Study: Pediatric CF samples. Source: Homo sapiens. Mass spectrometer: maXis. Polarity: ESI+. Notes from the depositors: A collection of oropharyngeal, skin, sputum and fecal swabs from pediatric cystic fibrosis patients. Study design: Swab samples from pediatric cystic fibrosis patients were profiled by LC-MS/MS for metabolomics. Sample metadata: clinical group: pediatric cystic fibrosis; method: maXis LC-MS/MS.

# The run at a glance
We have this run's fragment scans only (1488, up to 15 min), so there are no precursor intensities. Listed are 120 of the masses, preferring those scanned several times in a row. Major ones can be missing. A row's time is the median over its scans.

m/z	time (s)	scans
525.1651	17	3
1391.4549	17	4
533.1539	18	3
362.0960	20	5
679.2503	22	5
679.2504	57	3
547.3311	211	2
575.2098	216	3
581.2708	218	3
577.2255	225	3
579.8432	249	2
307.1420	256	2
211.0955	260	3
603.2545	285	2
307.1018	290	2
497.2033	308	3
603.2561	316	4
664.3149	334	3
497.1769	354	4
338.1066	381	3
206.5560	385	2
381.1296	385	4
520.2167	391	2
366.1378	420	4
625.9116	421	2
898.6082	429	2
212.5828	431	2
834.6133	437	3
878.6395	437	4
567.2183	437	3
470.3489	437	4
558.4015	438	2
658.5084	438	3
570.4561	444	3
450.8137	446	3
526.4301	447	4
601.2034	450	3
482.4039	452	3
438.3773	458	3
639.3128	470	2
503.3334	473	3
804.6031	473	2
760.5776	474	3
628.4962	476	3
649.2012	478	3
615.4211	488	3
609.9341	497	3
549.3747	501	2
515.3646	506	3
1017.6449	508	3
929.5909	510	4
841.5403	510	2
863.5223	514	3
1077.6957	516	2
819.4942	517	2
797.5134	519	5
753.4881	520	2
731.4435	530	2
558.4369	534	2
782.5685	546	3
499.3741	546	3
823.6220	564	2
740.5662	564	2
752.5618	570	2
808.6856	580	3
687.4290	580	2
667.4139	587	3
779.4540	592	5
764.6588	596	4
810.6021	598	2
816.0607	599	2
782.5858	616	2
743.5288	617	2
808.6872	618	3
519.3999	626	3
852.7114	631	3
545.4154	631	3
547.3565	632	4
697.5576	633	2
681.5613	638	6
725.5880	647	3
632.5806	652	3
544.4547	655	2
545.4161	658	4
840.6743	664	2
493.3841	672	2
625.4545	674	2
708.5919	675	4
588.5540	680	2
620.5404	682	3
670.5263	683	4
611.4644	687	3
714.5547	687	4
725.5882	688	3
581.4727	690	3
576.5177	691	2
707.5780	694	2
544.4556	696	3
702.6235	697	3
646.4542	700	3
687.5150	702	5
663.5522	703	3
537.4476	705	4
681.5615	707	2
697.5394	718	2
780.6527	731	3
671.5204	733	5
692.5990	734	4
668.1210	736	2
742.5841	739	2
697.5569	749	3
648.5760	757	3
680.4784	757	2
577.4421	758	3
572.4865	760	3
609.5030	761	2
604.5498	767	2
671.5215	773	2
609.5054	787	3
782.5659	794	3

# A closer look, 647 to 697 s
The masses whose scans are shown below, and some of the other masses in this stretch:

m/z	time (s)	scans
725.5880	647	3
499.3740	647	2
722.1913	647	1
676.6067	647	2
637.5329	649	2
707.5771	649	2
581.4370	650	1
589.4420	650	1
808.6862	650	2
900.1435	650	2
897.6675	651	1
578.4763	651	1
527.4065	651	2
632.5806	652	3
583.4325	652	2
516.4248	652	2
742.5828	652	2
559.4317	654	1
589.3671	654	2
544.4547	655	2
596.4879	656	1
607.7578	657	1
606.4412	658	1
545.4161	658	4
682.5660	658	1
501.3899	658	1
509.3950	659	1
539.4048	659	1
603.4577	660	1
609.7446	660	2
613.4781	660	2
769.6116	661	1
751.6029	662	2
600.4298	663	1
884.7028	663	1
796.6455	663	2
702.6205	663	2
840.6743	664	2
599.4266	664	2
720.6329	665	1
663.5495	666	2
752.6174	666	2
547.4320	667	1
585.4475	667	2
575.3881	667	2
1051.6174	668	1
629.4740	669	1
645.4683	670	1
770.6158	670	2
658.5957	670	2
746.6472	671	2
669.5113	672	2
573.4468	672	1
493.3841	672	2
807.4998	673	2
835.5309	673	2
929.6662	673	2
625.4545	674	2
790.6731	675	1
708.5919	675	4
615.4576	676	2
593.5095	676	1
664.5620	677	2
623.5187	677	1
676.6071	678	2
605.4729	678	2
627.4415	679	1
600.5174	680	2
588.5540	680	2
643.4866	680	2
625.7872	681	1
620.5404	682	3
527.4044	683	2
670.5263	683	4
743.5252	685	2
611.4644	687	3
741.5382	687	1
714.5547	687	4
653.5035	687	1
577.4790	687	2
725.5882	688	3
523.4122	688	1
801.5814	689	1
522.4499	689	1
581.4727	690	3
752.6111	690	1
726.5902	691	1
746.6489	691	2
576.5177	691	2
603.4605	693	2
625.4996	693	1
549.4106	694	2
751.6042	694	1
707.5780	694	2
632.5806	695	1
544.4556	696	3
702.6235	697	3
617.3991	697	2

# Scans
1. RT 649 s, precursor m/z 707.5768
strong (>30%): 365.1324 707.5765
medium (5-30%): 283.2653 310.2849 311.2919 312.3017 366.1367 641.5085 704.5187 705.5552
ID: Formula: undetermined. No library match.

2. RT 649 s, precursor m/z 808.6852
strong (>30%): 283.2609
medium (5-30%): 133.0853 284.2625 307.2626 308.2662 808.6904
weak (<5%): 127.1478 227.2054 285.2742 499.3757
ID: [M+NH4]+ of C45H90O10; probably CCCCCCCCCCCCCCCC(=O)OCCOCCOCCOCCOCCOCCOCCOCCOCCCCCCCCCCCCC or a near isomer. (p = 0.71).
Fragment ions: 808.6904 = precursor; 307.2626 = C20H35O2+; 283.2609 = C18H35O2+

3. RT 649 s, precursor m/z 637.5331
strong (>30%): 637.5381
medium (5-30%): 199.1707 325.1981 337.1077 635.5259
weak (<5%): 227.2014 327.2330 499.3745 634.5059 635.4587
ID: Formula: undetermined. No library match.

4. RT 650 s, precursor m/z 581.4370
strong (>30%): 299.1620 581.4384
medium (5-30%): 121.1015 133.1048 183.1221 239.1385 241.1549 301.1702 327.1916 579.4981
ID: Ion formula probably C32H62NaO7+. This ion alone may not settle the call.

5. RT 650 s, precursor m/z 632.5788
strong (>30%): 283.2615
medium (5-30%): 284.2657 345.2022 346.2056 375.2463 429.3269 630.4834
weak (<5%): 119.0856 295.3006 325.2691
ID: Ion C37H78NO6+, likely [M+NH4]+ of C37H74O6; structure open. (p = 0.91). Likely class: Fatty Acyls. This scan alone may not settle the call.
Fragment ions: 283.2615 = C18H35O2+
Ranked candidates for C37H74O6 [M+NH4]+: CCCCCCCCCCCCCCCC(=O)OCCOCCOCCOCCOCCCCCCCCCCCCC, p=0.45; other, p=0.55

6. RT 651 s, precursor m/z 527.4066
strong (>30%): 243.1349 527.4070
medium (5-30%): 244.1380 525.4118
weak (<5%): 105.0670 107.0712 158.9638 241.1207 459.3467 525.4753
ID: Ion formula probably C32H56NaO4+. (p = 0.54).
Fragment ions: 527.4070 = precursor; 243.1349 = C14H20NaO2+

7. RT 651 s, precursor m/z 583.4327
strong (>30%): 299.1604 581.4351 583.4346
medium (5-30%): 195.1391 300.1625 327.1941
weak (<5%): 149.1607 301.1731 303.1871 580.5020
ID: Ion formula probably C37H59O5+. This scan alone may not settle the call. Some main peaks are unassigned, so the spectrum may be mixed.

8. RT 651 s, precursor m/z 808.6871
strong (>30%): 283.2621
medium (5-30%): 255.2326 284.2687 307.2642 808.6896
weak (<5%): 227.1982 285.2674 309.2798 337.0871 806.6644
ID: [M+NH4]+ of C45H90O10; a weak lead is CCCCCCCCCCCCCCCC(=O)OCCOCCOCCOCCOCCOCCOCCOCCOCCCCCCCCCCCCC or something close to it. This scan alone may not settle the call. (p = 0.64).
Fragment ions: 808.6896 = precursor; 283.2621 = C18H35O2+

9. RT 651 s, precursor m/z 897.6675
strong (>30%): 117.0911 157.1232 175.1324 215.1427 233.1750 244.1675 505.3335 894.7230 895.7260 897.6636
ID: Low-mass fragments fit 117.0911 C6H13O2+. Formula: undetermined. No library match.

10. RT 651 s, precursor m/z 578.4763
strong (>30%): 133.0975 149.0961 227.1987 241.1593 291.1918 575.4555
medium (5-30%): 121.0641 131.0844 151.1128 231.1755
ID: Ion formula probably C35H64NO5+.

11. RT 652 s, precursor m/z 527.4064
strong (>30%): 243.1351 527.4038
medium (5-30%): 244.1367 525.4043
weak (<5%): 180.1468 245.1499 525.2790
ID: Ion formula probably C32H56NaO4+. (p = 0.54).
Fragment ions: 527.4038 = precursor; 243.1351 = C14H20NaO2+

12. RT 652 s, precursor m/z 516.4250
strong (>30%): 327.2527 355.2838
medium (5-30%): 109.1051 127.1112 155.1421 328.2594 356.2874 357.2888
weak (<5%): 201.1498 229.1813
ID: Ion C29H58NO6+, likely [M+NH4]+ of C29H54O6; structure open. (p = 0.95). Likely class: Glycerolipids.
Fragment ions: 355.2838 = C21H39O4+ loss of C8H19NO2; 327.2527 = C19H35O4+ loss of C10H23NO2; 155.1421 = C10H19O+; 127.1112 = C8H15O+

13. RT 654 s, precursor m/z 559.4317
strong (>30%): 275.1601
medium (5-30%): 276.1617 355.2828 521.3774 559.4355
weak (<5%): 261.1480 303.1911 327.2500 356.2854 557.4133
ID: Ion formula probably C33H60NaO5+. (p = 0.77).
Fragment ions: 559.4355 = precursor; 355.2828 = C21H39O4+; 275.1601 = C15H24NaO3+

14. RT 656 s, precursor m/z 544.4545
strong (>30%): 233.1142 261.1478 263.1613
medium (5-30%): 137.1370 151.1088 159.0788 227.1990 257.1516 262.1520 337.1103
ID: Ion formula probably C31H62NO6+. (p = 0.57).
Fragment ions: 261.1478 = C16H21O3+; 257.1516 = C17H21O2+; 227.1990 = C14H27O2+

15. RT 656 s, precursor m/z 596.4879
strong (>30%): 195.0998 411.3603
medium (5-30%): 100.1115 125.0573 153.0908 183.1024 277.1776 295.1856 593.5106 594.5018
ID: Ion formula probably C35H66NO6+. This scan alone may not settle the call. Some main peaks are unassigned, so the spectrum may be mixed.

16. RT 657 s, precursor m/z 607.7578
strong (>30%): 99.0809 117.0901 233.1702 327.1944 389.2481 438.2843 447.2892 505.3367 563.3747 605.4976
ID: Low-mass fragments fit 99.0809 C6H11O+. Formula: undetermined. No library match.

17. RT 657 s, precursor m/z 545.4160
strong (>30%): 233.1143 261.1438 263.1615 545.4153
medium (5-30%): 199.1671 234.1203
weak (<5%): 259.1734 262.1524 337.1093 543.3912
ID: Ion C32H58NaO5+, likely [M+Na]+ of C32H58O5; structure open. This scan alone may not settle the call. (p = 0.81).
Fragment ions: 545.4153 = precursor; 263.1615 = C14H24NaO3+; 233.1143 = C12H18NaO3+

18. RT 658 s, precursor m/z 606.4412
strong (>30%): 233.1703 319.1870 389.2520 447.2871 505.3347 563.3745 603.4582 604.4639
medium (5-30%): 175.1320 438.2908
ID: Formula: undetermined. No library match.

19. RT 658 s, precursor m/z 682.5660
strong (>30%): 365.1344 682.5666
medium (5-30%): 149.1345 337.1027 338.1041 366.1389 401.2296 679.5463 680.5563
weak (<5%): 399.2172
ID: Formula: undetermined. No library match.

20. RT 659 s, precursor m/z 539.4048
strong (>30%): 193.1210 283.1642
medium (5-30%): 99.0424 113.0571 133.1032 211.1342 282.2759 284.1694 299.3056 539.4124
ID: Formula: undetermined. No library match.

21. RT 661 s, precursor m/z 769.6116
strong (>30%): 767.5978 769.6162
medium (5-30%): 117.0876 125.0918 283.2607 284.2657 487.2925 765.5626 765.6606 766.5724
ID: Ion formula probably C43H86NaO9+. This ion alone may not settle the call.

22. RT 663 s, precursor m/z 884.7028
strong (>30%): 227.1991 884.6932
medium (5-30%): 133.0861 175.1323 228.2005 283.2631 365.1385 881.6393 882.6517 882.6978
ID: Low-mass fragments fit 133.0861 C6H13O3+. Formula: undetermined. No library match.

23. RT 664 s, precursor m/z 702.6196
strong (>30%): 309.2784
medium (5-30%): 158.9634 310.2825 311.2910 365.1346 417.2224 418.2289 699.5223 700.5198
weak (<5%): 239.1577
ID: Ion formula probably C41H84NO7+. This ion alone may not settle the call. (p = 0.58).
Fragment ions: 309.2784 = C20H37O2+

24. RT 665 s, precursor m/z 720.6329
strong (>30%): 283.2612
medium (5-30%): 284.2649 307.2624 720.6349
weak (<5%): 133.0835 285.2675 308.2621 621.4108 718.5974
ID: [M+NH4]+ of C41H82O8; a weak lead is CCCCCCCCCCCCCCCC(=O)OCCOCCOCCOCCOCCOCCOCCCCCCCCCCCCC or something close to it. (p = 0.64).
Fragment ions: 720.6349 = precursor; 307.2624 = C20H35O2+; 283.2612 = C18H35O2+

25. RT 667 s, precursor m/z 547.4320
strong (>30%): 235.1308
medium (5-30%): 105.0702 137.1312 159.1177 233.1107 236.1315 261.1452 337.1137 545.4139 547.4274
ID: Low-mass fragments fit 137.1312 C10H17+, 105.0702 C8H9+. Formula: undetermined. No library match.

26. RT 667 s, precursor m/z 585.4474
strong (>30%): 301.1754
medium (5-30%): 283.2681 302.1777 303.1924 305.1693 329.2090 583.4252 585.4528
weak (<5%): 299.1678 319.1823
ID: Ion formula probably C37H61O5+. This scan alone may not settle the call. Some main peaks are unassigned, so the spectrum may be mixed.

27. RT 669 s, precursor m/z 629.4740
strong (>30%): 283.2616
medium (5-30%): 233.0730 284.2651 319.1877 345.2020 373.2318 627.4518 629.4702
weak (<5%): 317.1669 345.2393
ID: Ion formula probably C37H66NaO6+. This scan alone may not settle the call. (p = 0.77).
Fragment ions: 629.4702 = precursor; 345.2393 = C20H34NaO3+; 345.2020 = C19H30NaO4+; 319.1877 = C17H28NaO4+; 283.2616 = C18H35O2+

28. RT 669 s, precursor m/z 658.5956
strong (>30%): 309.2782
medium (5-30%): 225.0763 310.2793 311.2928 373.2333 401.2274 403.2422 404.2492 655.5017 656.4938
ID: Candidate ion formulas, none certain: C39H80NO6+ 0.28. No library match.

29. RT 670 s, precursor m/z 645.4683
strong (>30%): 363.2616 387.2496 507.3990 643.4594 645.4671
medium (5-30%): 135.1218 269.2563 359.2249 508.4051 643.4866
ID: Formula: undetermined. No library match.

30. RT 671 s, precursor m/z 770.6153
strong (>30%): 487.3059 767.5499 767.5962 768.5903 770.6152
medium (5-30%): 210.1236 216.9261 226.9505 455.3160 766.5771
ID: Formula: undetermined. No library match.

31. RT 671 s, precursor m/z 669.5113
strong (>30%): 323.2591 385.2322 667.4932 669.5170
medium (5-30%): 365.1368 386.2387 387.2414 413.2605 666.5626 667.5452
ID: Formula: undetermined. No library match.

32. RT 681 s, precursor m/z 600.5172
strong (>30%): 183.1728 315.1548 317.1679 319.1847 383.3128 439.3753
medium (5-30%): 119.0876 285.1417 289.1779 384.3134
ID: Level 3: TG 32:0 | C35H66O6 | [M+NH4]+.
Fragment ions: 439.3753 = C27H51O4+ loss of C8H19NO2; 383.3128 = C23H43O4+; 289.1779 = C18H25O3+

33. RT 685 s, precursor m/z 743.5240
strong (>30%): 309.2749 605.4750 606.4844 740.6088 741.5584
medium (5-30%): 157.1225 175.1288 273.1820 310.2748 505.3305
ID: Low-mass fragments fit 157.1225 C9H17O2+. Formula: undetermined. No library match.

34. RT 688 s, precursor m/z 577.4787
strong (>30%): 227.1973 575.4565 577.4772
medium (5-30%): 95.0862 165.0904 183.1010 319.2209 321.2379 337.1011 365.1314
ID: Formula: undetermined. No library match.

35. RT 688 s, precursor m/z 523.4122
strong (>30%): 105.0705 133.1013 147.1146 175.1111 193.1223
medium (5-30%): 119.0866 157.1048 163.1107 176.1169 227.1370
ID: Low-mass fragments fit 133.1013 C10H13+. Formula: undetermined. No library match.

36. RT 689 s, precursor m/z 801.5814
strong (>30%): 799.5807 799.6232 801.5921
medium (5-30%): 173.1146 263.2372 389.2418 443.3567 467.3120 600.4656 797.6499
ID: Formula: undetermined. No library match.

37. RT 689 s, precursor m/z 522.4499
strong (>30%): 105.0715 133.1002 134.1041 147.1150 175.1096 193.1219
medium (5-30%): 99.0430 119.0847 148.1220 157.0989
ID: Ion formula probably C32H60NO4+. This scan alone may not settle the call.

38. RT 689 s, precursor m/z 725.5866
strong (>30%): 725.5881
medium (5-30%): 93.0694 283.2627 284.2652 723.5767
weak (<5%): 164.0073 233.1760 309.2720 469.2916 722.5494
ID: Ion formula probably C41H82NaO8+. This ion alone may not settle the call.

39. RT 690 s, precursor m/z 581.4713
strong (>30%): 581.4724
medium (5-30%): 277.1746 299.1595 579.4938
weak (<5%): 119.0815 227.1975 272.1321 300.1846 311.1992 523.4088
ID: Low-mass fragments fit 119.0815 C4H11N2O2+. Formula: undetermined. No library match.

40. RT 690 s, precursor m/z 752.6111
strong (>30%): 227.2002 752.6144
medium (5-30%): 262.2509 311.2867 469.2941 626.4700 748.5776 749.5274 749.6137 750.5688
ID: Formula: undetermined. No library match.

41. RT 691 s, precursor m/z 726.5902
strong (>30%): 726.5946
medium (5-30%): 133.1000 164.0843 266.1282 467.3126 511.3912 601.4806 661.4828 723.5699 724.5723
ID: Low-mass fragments fit 133.1000 C10H13+. Formula: undetermined. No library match.

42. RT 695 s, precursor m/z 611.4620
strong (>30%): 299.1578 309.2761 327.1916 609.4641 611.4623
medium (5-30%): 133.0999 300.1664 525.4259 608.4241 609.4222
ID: Ion formula probably C37H64NaO5+. This ion alone may not settle the call.

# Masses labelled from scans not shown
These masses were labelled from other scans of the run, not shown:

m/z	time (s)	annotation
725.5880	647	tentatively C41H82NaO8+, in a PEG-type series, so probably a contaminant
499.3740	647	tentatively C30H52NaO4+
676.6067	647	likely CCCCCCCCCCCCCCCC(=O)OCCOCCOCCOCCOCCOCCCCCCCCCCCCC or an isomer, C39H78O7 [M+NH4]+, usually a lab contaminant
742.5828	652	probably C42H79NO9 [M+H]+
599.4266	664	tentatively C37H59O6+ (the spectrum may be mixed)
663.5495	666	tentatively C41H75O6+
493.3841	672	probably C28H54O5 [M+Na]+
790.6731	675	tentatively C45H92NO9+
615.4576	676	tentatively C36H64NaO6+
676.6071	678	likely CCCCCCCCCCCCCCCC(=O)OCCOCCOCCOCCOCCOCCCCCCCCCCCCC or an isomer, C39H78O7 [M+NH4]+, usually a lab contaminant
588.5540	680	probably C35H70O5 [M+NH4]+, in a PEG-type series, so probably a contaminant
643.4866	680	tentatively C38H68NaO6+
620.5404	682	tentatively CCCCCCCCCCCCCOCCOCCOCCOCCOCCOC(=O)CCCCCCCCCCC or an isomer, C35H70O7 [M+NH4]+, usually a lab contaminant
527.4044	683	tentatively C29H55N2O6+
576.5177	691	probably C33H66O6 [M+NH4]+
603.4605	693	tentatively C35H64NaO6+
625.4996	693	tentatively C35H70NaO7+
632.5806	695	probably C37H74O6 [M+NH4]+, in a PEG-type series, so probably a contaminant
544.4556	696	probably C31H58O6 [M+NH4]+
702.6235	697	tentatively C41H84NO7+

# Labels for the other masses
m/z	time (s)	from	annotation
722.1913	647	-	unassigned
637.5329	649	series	probably an ethoxylated polymer, one of a series with steps of C2H4O
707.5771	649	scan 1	unassigned
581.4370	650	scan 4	tentatively C32H62NaO7+
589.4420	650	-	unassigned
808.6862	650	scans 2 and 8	likely CCCCCCCCCCCCCCCC(=O)OCCOCCOCCOCCOCCOCCOCCOCCOCCCCCCCCCCCCC or an isomer, C45H90O10 [M+NH4]+, usually a lab contaminant
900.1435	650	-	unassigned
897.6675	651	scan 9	unassigned
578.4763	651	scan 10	tentatively C35H64NO5+
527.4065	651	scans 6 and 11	tentatively C32H56NaO4+
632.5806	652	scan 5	probably C37H74O6 [M+NH4]+, in a PEG-type series, so probably a contaminant
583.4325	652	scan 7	tentatively C37H59O5+ (the spectrum may be mixed)
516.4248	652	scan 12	probably C29H54O6 [M+NH4]+
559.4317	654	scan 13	tentatively C33H60NaO5+
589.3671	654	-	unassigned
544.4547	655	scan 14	tentatively C31H62NO6+
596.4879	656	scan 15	tentatively C35H66NO6+ (the spectrum may be mixed)
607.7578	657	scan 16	unassigned
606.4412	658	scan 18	unassigned
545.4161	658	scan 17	probably C32H58O5 [M+Na]+
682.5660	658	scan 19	unassigned
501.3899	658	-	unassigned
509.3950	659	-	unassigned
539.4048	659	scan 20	unassigned
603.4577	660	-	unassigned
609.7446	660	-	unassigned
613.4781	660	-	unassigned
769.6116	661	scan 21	tentatively C43H86NaO9+, in a PEG-type series, so probably a contaminant
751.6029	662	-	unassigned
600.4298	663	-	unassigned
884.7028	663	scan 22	unassigned
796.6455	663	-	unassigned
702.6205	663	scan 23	tentatively C41H84NO7+
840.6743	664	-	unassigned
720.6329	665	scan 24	tentatively CCCCCCCCCCCCCCCC(=O)OCCOCCOCCOCCOCCOCCOCCCCCCCCCCCCC or an isomer, C41H82O8 [M+NH4]+, usually a lab contaminant
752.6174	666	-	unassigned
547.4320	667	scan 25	unassigned
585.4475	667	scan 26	tentatively C37H61O5+ (the spectrum may be mixed)
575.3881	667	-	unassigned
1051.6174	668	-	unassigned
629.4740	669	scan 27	tentatively C37H66NaO6+
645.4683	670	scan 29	unassigned
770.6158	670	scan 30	unassigned
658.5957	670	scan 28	unassigned
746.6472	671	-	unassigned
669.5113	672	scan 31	unassigned
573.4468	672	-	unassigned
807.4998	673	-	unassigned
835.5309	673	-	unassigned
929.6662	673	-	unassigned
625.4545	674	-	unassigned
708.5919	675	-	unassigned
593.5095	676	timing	probably [M+Na]+ of the molecule that gives 588.5540 (C35H70O5), in a PEG-type series, so probably a contaminant
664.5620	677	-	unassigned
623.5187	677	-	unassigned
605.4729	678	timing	probably [M+Na]+ of the molecule that gives 600.5174 (TG 32:0)
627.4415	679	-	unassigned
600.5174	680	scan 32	TG 32:0, C35H66O6 [M+NH4]+
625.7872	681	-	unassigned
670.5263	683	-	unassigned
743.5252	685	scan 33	unassigned
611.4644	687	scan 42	tentatively C37H64NaO5+
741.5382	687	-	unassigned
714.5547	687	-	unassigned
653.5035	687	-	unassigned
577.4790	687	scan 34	unassigned
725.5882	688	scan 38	tentatively C41H82NaO8+, in a PEG-type series, so probably a contaminant
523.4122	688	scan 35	unassigned
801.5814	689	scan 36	unassigned
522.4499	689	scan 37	tentatively C32H60NO4+
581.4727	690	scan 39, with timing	probably [M+Na]+ of the molecule that gives 576.5177 (C33H66O6)
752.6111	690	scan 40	unassigned
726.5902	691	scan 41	unassigned
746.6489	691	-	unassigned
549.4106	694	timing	probably [M+Na]+ of the molecule that gives 544.4556 (C31H58O6)
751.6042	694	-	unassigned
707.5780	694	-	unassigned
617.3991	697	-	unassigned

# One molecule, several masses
- At 680 s, 2 masses probably come from one molecule, TG 32:0 (C35H66O6): 600.5174 [M+NH4]+ and 605.4729 [M+Na]+.
- At 680 s, 2 masses probably come from one molecule, C35H70O5, in a PEG-type series, so probably a contaminant: 588.5540 [M+NH4]+ and 593.5095 [M+Na]+.
- At 691 s, 2 masses probably come from one molecule, C33H66O6: 576.5177 [M+NH4]+ and 581.4727 [M+Na]+.
- At 696 s, 2 masses probably come from one molecule, C31H58O6: 544.4556 [M+NH4]+ and 549.4106 [M+Na]+.